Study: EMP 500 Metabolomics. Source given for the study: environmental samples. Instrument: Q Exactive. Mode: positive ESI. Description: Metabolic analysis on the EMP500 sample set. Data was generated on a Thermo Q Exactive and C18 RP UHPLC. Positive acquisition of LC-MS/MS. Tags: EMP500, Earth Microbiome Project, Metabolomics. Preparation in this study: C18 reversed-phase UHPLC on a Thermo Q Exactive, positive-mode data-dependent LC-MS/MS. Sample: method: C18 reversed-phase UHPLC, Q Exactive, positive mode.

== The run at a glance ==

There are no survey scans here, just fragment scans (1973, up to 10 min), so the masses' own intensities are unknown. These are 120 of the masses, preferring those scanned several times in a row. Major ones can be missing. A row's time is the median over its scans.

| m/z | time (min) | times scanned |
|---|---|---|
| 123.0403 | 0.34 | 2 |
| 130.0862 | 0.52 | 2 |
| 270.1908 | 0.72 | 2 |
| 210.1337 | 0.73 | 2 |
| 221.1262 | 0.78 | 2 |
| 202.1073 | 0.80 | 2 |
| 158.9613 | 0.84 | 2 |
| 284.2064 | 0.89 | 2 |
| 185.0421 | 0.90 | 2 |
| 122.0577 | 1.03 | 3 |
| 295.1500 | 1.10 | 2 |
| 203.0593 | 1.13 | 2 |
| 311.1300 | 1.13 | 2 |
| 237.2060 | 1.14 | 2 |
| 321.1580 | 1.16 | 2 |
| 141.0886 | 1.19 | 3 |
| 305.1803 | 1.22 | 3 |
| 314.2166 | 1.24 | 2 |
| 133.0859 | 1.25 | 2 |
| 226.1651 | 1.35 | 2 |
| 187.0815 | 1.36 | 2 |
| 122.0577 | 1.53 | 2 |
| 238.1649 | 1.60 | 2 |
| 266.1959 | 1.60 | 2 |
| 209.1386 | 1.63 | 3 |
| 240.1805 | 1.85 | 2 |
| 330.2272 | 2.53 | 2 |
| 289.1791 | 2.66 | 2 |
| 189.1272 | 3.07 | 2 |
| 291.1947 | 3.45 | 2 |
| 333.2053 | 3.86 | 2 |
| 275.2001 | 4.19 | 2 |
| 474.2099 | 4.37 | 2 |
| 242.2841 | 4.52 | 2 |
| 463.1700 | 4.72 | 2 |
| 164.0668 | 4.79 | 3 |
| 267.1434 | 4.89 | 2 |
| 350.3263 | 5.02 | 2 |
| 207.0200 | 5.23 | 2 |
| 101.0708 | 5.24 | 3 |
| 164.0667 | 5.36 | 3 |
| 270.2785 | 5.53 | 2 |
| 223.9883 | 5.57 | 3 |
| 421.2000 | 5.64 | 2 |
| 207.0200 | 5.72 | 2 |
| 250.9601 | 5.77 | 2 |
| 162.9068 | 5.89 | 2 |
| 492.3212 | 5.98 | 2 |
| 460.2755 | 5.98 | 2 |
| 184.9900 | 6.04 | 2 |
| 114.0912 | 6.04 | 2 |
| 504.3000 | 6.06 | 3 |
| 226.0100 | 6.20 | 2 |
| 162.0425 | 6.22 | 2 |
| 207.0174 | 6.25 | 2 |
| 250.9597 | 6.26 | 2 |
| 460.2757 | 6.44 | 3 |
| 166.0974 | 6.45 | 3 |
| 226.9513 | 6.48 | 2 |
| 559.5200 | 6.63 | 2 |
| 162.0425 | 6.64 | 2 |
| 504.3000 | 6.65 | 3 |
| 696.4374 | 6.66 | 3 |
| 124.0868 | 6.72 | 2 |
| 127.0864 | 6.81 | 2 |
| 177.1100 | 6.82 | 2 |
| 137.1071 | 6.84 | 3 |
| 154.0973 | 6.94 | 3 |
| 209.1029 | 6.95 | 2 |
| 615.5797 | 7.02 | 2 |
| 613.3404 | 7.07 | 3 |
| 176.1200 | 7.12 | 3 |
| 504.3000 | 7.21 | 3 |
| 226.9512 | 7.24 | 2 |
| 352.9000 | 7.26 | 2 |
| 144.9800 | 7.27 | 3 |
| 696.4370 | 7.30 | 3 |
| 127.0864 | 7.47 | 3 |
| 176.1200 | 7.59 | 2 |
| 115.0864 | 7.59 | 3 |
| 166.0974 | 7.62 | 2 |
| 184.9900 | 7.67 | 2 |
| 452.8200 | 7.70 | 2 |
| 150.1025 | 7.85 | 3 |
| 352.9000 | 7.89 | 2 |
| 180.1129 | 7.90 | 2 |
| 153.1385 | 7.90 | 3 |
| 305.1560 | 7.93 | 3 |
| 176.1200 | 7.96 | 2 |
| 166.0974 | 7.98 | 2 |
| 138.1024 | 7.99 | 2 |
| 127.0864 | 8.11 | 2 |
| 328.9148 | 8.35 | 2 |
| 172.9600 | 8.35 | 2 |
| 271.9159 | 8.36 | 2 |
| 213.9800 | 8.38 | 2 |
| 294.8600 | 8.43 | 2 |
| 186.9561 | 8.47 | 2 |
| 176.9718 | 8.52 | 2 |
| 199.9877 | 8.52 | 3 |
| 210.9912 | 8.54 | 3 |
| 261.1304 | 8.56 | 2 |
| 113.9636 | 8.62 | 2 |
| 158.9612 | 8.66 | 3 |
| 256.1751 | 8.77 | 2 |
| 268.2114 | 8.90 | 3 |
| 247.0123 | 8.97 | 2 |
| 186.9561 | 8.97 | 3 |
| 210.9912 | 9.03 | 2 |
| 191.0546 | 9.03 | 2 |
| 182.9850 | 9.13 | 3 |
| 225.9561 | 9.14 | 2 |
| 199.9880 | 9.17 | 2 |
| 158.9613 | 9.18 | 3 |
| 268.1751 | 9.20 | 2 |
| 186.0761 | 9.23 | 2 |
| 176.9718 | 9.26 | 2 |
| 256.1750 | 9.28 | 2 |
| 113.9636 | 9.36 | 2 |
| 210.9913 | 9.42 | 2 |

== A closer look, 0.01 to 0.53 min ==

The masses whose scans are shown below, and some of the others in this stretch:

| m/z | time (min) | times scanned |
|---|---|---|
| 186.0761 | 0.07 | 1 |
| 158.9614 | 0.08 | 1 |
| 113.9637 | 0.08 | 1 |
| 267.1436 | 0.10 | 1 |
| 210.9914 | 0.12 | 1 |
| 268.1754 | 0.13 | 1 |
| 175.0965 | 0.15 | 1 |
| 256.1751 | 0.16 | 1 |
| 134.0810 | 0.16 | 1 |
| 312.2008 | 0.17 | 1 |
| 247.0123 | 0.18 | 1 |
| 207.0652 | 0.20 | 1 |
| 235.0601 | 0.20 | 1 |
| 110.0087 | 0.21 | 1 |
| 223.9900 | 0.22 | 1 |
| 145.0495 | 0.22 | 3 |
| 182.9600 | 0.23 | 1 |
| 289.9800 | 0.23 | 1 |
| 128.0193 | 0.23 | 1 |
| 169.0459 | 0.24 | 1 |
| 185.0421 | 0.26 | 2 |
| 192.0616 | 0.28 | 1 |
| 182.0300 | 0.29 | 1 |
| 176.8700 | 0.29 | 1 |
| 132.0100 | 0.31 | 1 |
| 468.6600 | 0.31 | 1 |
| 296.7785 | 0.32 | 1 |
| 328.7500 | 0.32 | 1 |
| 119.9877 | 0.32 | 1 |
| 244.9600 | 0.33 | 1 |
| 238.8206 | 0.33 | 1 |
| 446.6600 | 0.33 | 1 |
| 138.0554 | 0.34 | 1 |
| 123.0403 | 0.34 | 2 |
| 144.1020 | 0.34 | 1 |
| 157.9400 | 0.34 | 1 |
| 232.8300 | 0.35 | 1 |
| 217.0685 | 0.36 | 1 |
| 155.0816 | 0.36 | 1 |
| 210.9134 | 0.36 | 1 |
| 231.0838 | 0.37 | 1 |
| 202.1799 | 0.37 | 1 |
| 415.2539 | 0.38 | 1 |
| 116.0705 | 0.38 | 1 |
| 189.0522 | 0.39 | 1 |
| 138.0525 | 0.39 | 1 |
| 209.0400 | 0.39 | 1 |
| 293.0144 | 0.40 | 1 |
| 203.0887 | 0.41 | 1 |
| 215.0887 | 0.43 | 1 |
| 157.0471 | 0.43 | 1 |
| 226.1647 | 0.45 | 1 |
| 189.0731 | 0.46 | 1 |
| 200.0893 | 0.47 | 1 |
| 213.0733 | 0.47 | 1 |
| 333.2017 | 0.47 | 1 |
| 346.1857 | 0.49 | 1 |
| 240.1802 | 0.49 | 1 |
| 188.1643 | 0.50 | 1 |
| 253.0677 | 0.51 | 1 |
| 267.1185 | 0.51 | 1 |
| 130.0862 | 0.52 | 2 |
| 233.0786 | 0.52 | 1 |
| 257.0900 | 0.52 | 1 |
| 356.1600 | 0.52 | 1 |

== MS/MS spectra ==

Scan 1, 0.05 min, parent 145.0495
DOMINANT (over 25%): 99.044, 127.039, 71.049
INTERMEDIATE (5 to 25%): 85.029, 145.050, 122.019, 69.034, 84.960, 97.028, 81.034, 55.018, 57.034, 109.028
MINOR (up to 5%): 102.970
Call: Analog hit: Monomethyl glutaric acid | COC(=O)CCCC(=O)O | [M+H-H2O]+ | delta +15.9949 | +O. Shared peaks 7, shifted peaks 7. That gives C6H9O4+. Most simply an extra oxygen (hydroxylated or oxidized form), position undetermined. The formula is firmer than the structure.
Peak assignments: m/z 55.018 C3H3O+ (loss of C3H6O3) | m/z 57.034 C3H5O+ (loss of C3H4O3) | m/z 69.034 C4H5O+ (loss of C2H4O3) | m/z 71.049 C4H7O+ (loss of C2H2O3) | m/z 81.034 C5H5O+ (loss of CH2O2 + H2O) | m/z 85.029 C4H5O2+ (loss of C2H4O2) | m/z 97.028 C5H5O2+ (loss of CH4O2) | m/z 99.044 C5H7O2+ (loss of CH2O2) | m/z 127.039 C6H7O3+ (loss of H2O) | m/z 145.050 C6H9O4+ (precursor)

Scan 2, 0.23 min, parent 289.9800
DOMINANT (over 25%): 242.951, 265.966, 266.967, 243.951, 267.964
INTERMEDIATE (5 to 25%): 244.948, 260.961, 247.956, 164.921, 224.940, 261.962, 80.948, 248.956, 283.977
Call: Reads as inorganic or metal-containing ion. (p = 0.65)

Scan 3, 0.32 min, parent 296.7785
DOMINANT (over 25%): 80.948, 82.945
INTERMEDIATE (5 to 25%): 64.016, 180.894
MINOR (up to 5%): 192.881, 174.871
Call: Reads as inorganic or metal-containing ion. (p = 0.80)

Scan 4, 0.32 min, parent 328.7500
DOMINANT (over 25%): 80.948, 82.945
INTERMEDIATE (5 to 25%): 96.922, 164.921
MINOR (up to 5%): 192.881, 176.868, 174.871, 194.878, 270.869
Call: Reads as inorganic or metal-containing ion. (p = 0.80)

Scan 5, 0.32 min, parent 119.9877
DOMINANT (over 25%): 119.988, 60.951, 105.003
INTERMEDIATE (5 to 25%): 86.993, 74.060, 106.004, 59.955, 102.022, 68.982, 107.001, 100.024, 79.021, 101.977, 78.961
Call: No annotation.

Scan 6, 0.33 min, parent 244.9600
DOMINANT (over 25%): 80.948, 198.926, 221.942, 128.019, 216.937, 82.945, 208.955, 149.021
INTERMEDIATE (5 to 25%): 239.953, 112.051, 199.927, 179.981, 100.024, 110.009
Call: Reads as inorganic or metal-containing ion. (p = 0.80)

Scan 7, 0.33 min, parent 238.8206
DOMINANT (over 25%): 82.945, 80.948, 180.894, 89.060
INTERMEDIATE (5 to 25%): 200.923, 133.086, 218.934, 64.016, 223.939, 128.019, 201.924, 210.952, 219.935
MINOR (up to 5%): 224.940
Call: Reads as inorganic or metal-containing ion. (p = 0.80)

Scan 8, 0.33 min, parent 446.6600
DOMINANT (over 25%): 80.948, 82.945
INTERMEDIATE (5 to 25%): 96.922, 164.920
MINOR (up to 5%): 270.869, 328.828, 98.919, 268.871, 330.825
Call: Reads as inorganic or metal-containing ion. (p = 0.80)

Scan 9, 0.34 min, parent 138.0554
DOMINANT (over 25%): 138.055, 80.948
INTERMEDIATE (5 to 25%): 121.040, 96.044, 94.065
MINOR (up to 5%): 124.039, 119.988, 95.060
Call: Best ion formula, uncertain: C7H8NO2+.

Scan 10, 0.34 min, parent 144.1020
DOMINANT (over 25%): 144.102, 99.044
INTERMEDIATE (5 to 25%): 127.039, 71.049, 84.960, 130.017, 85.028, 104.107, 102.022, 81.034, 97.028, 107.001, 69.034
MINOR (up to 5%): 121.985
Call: Best ion formula, uncertain: C7H14NO2+. (p = 0.80).
Peak assignments: m/z 69.034 C4H5O+ (loss of C3H9NO) | m/z 71.049 C4H7O+ (loss of C3H7NO) | m/z 81.034 C5H5O+ | m/z 85.028 C4H5O2+ (loss of C3H9N) | m/z 99.044 C5H7O2+ (loss of C2H7N) | m/z 144.102 C7H14NO2+ (precursor)

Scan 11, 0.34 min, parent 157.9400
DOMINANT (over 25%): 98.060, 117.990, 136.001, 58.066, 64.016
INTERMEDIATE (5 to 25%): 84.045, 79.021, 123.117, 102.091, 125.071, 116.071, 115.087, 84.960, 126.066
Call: No annotation.

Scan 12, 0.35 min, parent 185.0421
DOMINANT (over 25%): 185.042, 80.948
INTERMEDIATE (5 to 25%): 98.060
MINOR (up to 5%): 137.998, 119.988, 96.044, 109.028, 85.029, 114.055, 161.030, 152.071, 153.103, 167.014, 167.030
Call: Best ion formula, uncertain: C6H10NaO5+. A better scan would help confirm this.

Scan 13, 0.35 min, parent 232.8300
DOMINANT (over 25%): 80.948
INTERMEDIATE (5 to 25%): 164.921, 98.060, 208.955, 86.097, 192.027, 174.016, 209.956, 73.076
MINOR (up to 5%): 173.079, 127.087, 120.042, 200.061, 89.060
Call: Not annotated.

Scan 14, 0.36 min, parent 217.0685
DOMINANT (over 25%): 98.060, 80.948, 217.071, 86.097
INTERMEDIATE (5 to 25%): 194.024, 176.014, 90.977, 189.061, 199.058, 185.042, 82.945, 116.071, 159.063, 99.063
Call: Mass differences fit H2O to 199.058, CH4O to 185.042.

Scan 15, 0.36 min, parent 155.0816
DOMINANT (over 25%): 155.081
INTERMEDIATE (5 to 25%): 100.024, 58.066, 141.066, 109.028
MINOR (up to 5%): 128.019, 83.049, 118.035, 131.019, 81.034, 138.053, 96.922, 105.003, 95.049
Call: Best ion formula, uncertain: C7H11N2O2+.

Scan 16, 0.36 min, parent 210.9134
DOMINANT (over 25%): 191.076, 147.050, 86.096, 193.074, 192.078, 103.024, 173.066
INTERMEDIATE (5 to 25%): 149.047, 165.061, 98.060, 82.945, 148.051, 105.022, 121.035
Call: Reads as inorganic or metal-containing ion. A better scan would help confirm this. (p = 0.78)

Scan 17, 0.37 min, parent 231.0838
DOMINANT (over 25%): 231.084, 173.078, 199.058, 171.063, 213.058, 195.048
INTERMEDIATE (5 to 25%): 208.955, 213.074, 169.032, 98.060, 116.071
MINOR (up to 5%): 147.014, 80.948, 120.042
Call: Best ion formula, uncertain: C8H16NaO6+. A better scan would help confirm this. (p = 0.86).
Peak assignments: m/z 171.063 C6H12NaO4+ (loss of C2H4O2) | m/z 173.078 C6H14NaO4+ (loss of C2H2O2) | m/z 199.058 C7H12NaO5+ (loss of CH4O) | m/z 213.074 C8H14NaO5+ (loss of H2O) | m/z 231.084 C8H16NaO6+ (precursor)

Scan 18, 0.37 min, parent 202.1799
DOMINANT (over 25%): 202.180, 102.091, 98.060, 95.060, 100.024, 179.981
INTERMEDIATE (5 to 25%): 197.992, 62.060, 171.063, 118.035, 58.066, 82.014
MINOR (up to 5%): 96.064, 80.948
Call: [M+H]+ of C11H23NO2; a weak lead is 4-Hydroxy-1-(2-hydroxyethyl)-2,2,6,6-tetramethylpiperidine, CC1(C)CC(O)CC(C)(C)N1CCO or something close to it.

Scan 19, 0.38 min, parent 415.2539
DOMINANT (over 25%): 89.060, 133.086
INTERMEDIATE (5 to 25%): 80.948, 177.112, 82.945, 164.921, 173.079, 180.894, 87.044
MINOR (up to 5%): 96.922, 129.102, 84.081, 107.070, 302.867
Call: Tentatively Nonaethylene glycol, OCCOCCOCCOCCOCCOCCOCCOCCOCCO (C18H38O10, [M+H]+). (p = 0.64).
Possible structures for C18H38O10 [M+H]+ (probability): Nonaethylene glycol, OCCOCCOCCOCCOCCOCCOCCOCCOCCO, p=0.64 | other, p=0.36
Peak assignments: m/z 87.044 C4H7O2+ | m/z 89.060 C4H9O2+ | m/z 177.112 C8H17O4+

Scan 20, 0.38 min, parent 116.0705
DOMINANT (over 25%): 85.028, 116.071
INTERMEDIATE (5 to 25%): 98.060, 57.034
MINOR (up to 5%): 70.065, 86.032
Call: The ion is C5H10NO2+. (p = 1.00).
Peak assignments: m/z 57.034 C3H5O+ (loss of C2H5NO) | m/z 85.028 C4H5O2+ (loss of CH5N) | m/z 98.060 C5H8NO+ (loss of H2O) | m/z 116.071 C5H10NO2+ (precursor)

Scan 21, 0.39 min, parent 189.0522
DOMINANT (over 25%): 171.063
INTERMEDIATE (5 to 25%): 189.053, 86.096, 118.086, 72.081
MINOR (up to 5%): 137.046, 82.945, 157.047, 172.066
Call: Best ion formula, uncertain: C6H14KO4+. This ion alone may not settle the call.

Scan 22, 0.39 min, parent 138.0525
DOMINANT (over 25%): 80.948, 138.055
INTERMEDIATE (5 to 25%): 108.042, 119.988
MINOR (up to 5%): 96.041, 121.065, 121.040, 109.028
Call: The ion is C5H9NNaO2+. This ion alone may not settle the call. Much of the strong signal is not assigned to this ion.

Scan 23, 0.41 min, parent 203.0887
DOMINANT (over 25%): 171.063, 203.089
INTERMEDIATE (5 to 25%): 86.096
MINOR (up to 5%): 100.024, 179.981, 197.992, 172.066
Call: Mass differences fit CH4O to 171.063.

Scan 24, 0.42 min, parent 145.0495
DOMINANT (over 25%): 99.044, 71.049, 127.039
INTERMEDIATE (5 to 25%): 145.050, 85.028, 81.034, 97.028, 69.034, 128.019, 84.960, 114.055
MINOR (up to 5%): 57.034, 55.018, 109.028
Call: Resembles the [M+H-H2O]+ spectrum of Monomethyl glutaric acid (COC(=O)CCCC(=O)O, m/z 129.0546); the precursor differs by +O. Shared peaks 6, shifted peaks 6. That gives C6H9O4+. The formula is firmer than the structure.
Peak assignments: m/z 55.018 C3H3O+ (loss of C3H6O3) | m/z 57.034 C3H5O+ (loss of C3H4O3) | m/z 69.034 C4H5O+ (loss of C2H4O3) | m/z 71.049 C4H7O+ (loss of C2H2O3) | m/z 81.034 C5H5O+ (loss of CH2O2 + H2O) | m/z 85.028 C4H5O2+ (loss of C2H4O2) | m/z 97.028 C5H5O2+ (loss of CH4O2) | m/z 99.044 C5H7O2+ (loss of CH2O2) | m/z 127.039 C6H7O3+ (loss of H2O) | m/z 145.050 C6H9O4+ (precursor)

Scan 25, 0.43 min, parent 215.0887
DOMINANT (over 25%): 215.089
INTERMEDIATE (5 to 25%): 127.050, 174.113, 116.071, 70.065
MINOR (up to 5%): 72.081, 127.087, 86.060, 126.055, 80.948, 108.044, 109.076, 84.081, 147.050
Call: By mass alone: 109.076 C6H9N2+, 86.060 C4H8NO+, 84.081 C5H10N+, 72.081 C4H10N+, 70.065 C4H8N+.

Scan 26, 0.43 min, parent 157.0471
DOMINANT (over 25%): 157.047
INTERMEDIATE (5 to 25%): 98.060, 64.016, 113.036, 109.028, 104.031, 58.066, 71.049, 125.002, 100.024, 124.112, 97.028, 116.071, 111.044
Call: By mass alone: 71.049 C4H7O+.

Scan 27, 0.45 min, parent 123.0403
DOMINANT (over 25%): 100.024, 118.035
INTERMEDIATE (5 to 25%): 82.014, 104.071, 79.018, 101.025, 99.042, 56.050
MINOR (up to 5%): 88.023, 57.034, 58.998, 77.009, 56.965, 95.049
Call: Likely magnesium adduct ion: MgC4H7N2O+. (p = 0.92)

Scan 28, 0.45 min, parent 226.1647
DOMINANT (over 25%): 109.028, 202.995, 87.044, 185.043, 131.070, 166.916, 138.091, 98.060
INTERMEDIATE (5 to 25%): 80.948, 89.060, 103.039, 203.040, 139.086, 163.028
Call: The ion is C9H24NO5+. A better scan would help confirm this.

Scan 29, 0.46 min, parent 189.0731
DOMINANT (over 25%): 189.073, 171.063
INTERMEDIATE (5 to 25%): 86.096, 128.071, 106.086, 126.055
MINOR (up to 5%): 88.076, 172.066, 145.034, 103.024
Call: Mass differences fit H2O to 171.063.

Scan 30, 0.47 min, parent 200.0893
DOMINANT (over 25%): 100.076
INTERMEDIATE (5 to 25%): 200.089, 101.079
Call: Best ion formula, uncertain: C7H15NNaO4+. This ion alone may not settle the call. (p = 0.71).
Peak assignments: m/z 100.076 C5H10NO+ (loss of C2H5NaO3) | m/z 200.089 C7H15NNaO4+ (precursor)

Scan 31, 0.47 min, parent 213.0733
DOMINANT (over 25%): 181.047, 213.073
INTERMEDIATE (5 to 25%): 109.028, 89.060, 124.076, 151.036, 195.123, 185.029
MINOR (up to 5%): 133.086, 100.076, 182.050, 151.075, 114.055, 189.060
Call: Best ion formula, uncertain: C8H14NaO5+. (p = 0.71).
Peak assignments: m/z 89.060 C4H9O2+ (loss of C4H5NaO3) | m/z 109.028 C6H5O2+ | m/z 151.036 C6H8NaO3+ (loss of C2H6O2) | m/z 181.047 C7H10NaO4+ (loss of CH4O) | m/z 213.073 C8H14NaO5+ (precursor)

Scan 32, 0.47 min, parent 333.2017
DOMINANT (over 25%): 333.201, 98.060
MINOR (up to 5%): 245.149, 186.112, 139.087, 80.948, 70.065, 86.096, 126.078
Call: Best ion formula, uncertain: C15H29N2O6+. (p = 0.57).
Peak assignments: m/z 98.060 C5H8NO+ | m/z 139.087 C7H11N2O+ (loss of C8H18O5) | m/z 186.112 C9H16NO3+ (loss of C6H13NO3) | m/z 245.149 C11H21N2O4+ (loss of C4H8O2) | m/z 333.201 C15H29N2O6+ (precursor)

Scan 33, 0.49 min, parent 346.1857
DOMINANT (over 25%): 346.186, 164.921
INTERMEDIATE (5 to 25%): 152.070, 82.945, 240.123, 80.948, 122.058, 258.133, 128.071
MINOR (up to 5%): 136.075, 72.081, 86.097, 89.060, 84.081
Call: By mass alone: 89.060 C4H9O2+, 86.097 C5H12N+, 84.081 C5H10N+, 72.081 C4H10N+.

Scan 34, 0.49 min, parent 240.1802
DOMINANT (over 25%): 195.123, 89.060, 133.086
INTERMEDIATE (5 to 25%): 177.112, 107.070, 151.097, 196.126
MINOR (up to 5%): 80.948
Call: Likely 3,6,9,12-Tetraoxatetradecan-1-ol, CCOCCOCCOCCOCCO (C10H22O5, [M+NH4]+). (p = 0.73). Class: Organooxygen compounds.
Possible structures for C10H22O5 [M+NH4]+ (probability): 3,6,9,12-Tetraoxatetradecan-1-ol, CCOCCOCCOCCOCCO, p=0.73 | other, p=0.27
Peak assignments: m/z 89.060 C4H9O2+ | m/z 107.070 C4H11O3+ from *OCCOCCO | m/z 151.097 C6H15O4+ from *OCCOCCOCCO | m/z 177.112 C8H17O4+ | m/z 195.123 C8H19O5+ (loss of C2H7N)

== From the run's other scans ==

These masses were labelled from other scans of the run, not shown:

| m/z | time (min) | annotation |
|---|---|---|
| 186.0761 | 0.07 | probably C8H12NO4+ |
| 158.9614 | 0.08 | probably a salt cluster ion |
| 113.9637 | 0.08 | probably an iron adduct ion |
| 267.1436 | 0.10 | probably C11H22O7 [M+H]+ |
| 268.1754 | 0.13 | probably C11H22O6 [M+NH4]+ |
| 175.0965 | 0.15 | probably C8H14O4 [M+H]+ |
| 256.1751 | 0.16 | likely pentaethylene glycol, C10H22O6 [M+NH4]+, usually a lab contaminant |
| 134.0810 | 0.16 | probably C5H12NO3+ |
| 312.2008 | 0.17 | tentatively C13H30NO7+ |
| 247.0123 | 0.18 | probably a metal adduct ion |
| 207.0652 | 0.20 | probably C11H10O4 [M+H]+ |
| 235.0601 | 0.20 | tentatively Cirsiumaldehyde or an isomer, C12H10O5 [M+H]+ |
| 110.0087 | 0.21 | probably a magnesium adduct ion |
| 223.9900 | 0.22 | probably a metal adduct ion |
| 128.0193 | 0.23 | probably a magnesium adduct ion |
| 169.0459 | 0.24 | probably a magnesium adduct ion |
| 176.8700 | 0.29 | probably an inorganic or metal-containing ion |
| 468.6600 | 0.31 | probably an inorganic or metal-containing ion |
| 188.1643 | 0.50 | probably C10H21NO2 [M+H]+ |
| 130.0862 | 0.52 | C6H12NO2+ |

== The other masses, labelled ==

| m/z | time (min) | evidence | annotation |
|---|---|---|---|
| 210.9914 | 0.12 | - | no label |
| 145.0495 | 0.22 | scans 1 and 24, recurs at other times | C6H9O4+ (perhaps background, or a peak's tail) |
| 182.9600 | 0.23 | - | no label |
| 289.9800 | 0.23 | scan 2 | probably an inorganic or metal-containing ion |
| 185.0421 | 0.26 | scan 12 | tentatively C6H10NaO5+ |
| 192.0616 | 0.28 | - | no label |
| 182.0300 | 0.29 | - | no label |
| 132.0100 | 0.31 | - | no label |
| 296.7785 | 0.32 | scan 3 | probably an inorganic or metal-containing ion |
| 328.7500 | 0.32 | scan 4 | probably an inorganic or metal-containing ion |
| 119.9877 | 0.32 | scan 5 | no label |
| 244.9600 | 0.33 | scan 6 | probably an inorganic or metal-containing ion |
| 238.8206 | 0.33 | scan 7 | probably an inorganic or metal-containing ion |
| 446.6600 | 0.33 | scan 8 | probably an inorganic or metal-containing ion |
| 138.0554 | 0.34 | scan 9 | tentatively C7H8NO2+ |
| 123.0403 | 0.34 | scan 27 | probably a magnesium adduct ion |
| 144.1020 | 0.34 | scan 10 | tentatively C7H14NO2+ |
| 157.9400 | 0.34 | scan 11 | no label |
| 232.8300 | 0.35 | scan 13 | no label |
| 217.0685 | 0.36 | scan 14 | no label |
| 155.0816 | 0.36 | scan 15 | tentatively C7H11N2O2+ |
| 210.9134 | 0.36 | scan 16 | probably an inorganic or metal-containing ion |
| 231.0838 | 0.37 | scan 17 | tentatively C8H16NaO6+ |
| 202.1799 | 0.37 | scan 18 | tentatively 4-Hydroxy-1-(2-hydroxyethyl)-2,2,6,6-tetramethylpiperidine or an isomer, C11H23NO2 [M+H]+, usually a lab contaminant |
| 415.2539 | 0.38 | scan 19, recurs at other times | tentatively Nonaethylene glycol, C18H38O10 [M+H]+, usually a lab contaminant (perhaps background, or a peak's tail) |
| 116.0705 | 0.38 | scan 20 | C5H10NO2+ |
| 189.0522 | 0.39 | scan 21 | tentatively C6H14KO4+ |
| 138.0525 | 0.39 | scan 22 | probably C5H9NNaO2+ (the spectrum may be mixed) |
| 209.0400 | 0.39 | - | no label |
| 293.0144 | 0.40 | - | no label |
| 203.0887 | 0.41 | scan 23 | no label |
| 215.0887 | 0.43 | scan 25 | no label |
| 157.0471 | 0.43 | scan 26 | no label |
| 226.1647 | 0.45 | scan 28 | probably C9H24NO5+ |
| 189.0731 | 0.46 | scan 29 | no label |
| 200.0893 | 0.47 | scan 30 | tentatively C7H15NNaO4+ |
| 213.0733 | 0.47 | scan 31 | tentatively C8H14NaO5+ |
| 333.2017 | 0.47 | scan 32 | tentatively C15H29N2O6+ |
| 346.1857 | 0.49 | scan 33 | no label |
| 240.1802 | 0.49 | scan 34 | likely 3,6,9,12-Tetraoxatetradecan-1-ol, C10H22O5 [M+NH4]+, usually a lab contaminant |
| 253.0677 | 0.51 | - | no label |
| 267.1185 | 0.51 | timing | probably [M+2Na-H]+ of the molecule that gives 240.1802 (likely 3,6,9,12-Tetraoxatetradecan-1-ol), usually a lab contaminant |
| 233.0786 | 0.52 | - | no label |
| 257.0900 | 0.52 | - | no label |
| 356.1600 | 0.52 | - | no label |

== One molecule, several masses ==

- At 0.49 min, 2 masses probably come from one molecule, likely 3,6,9,12-Tetraoxatetradecan-1-ol (C10H22O5), usually a lab contaminant: 240.1802 [M+NH4]+ and 267.1185 [M+2Na-H]+.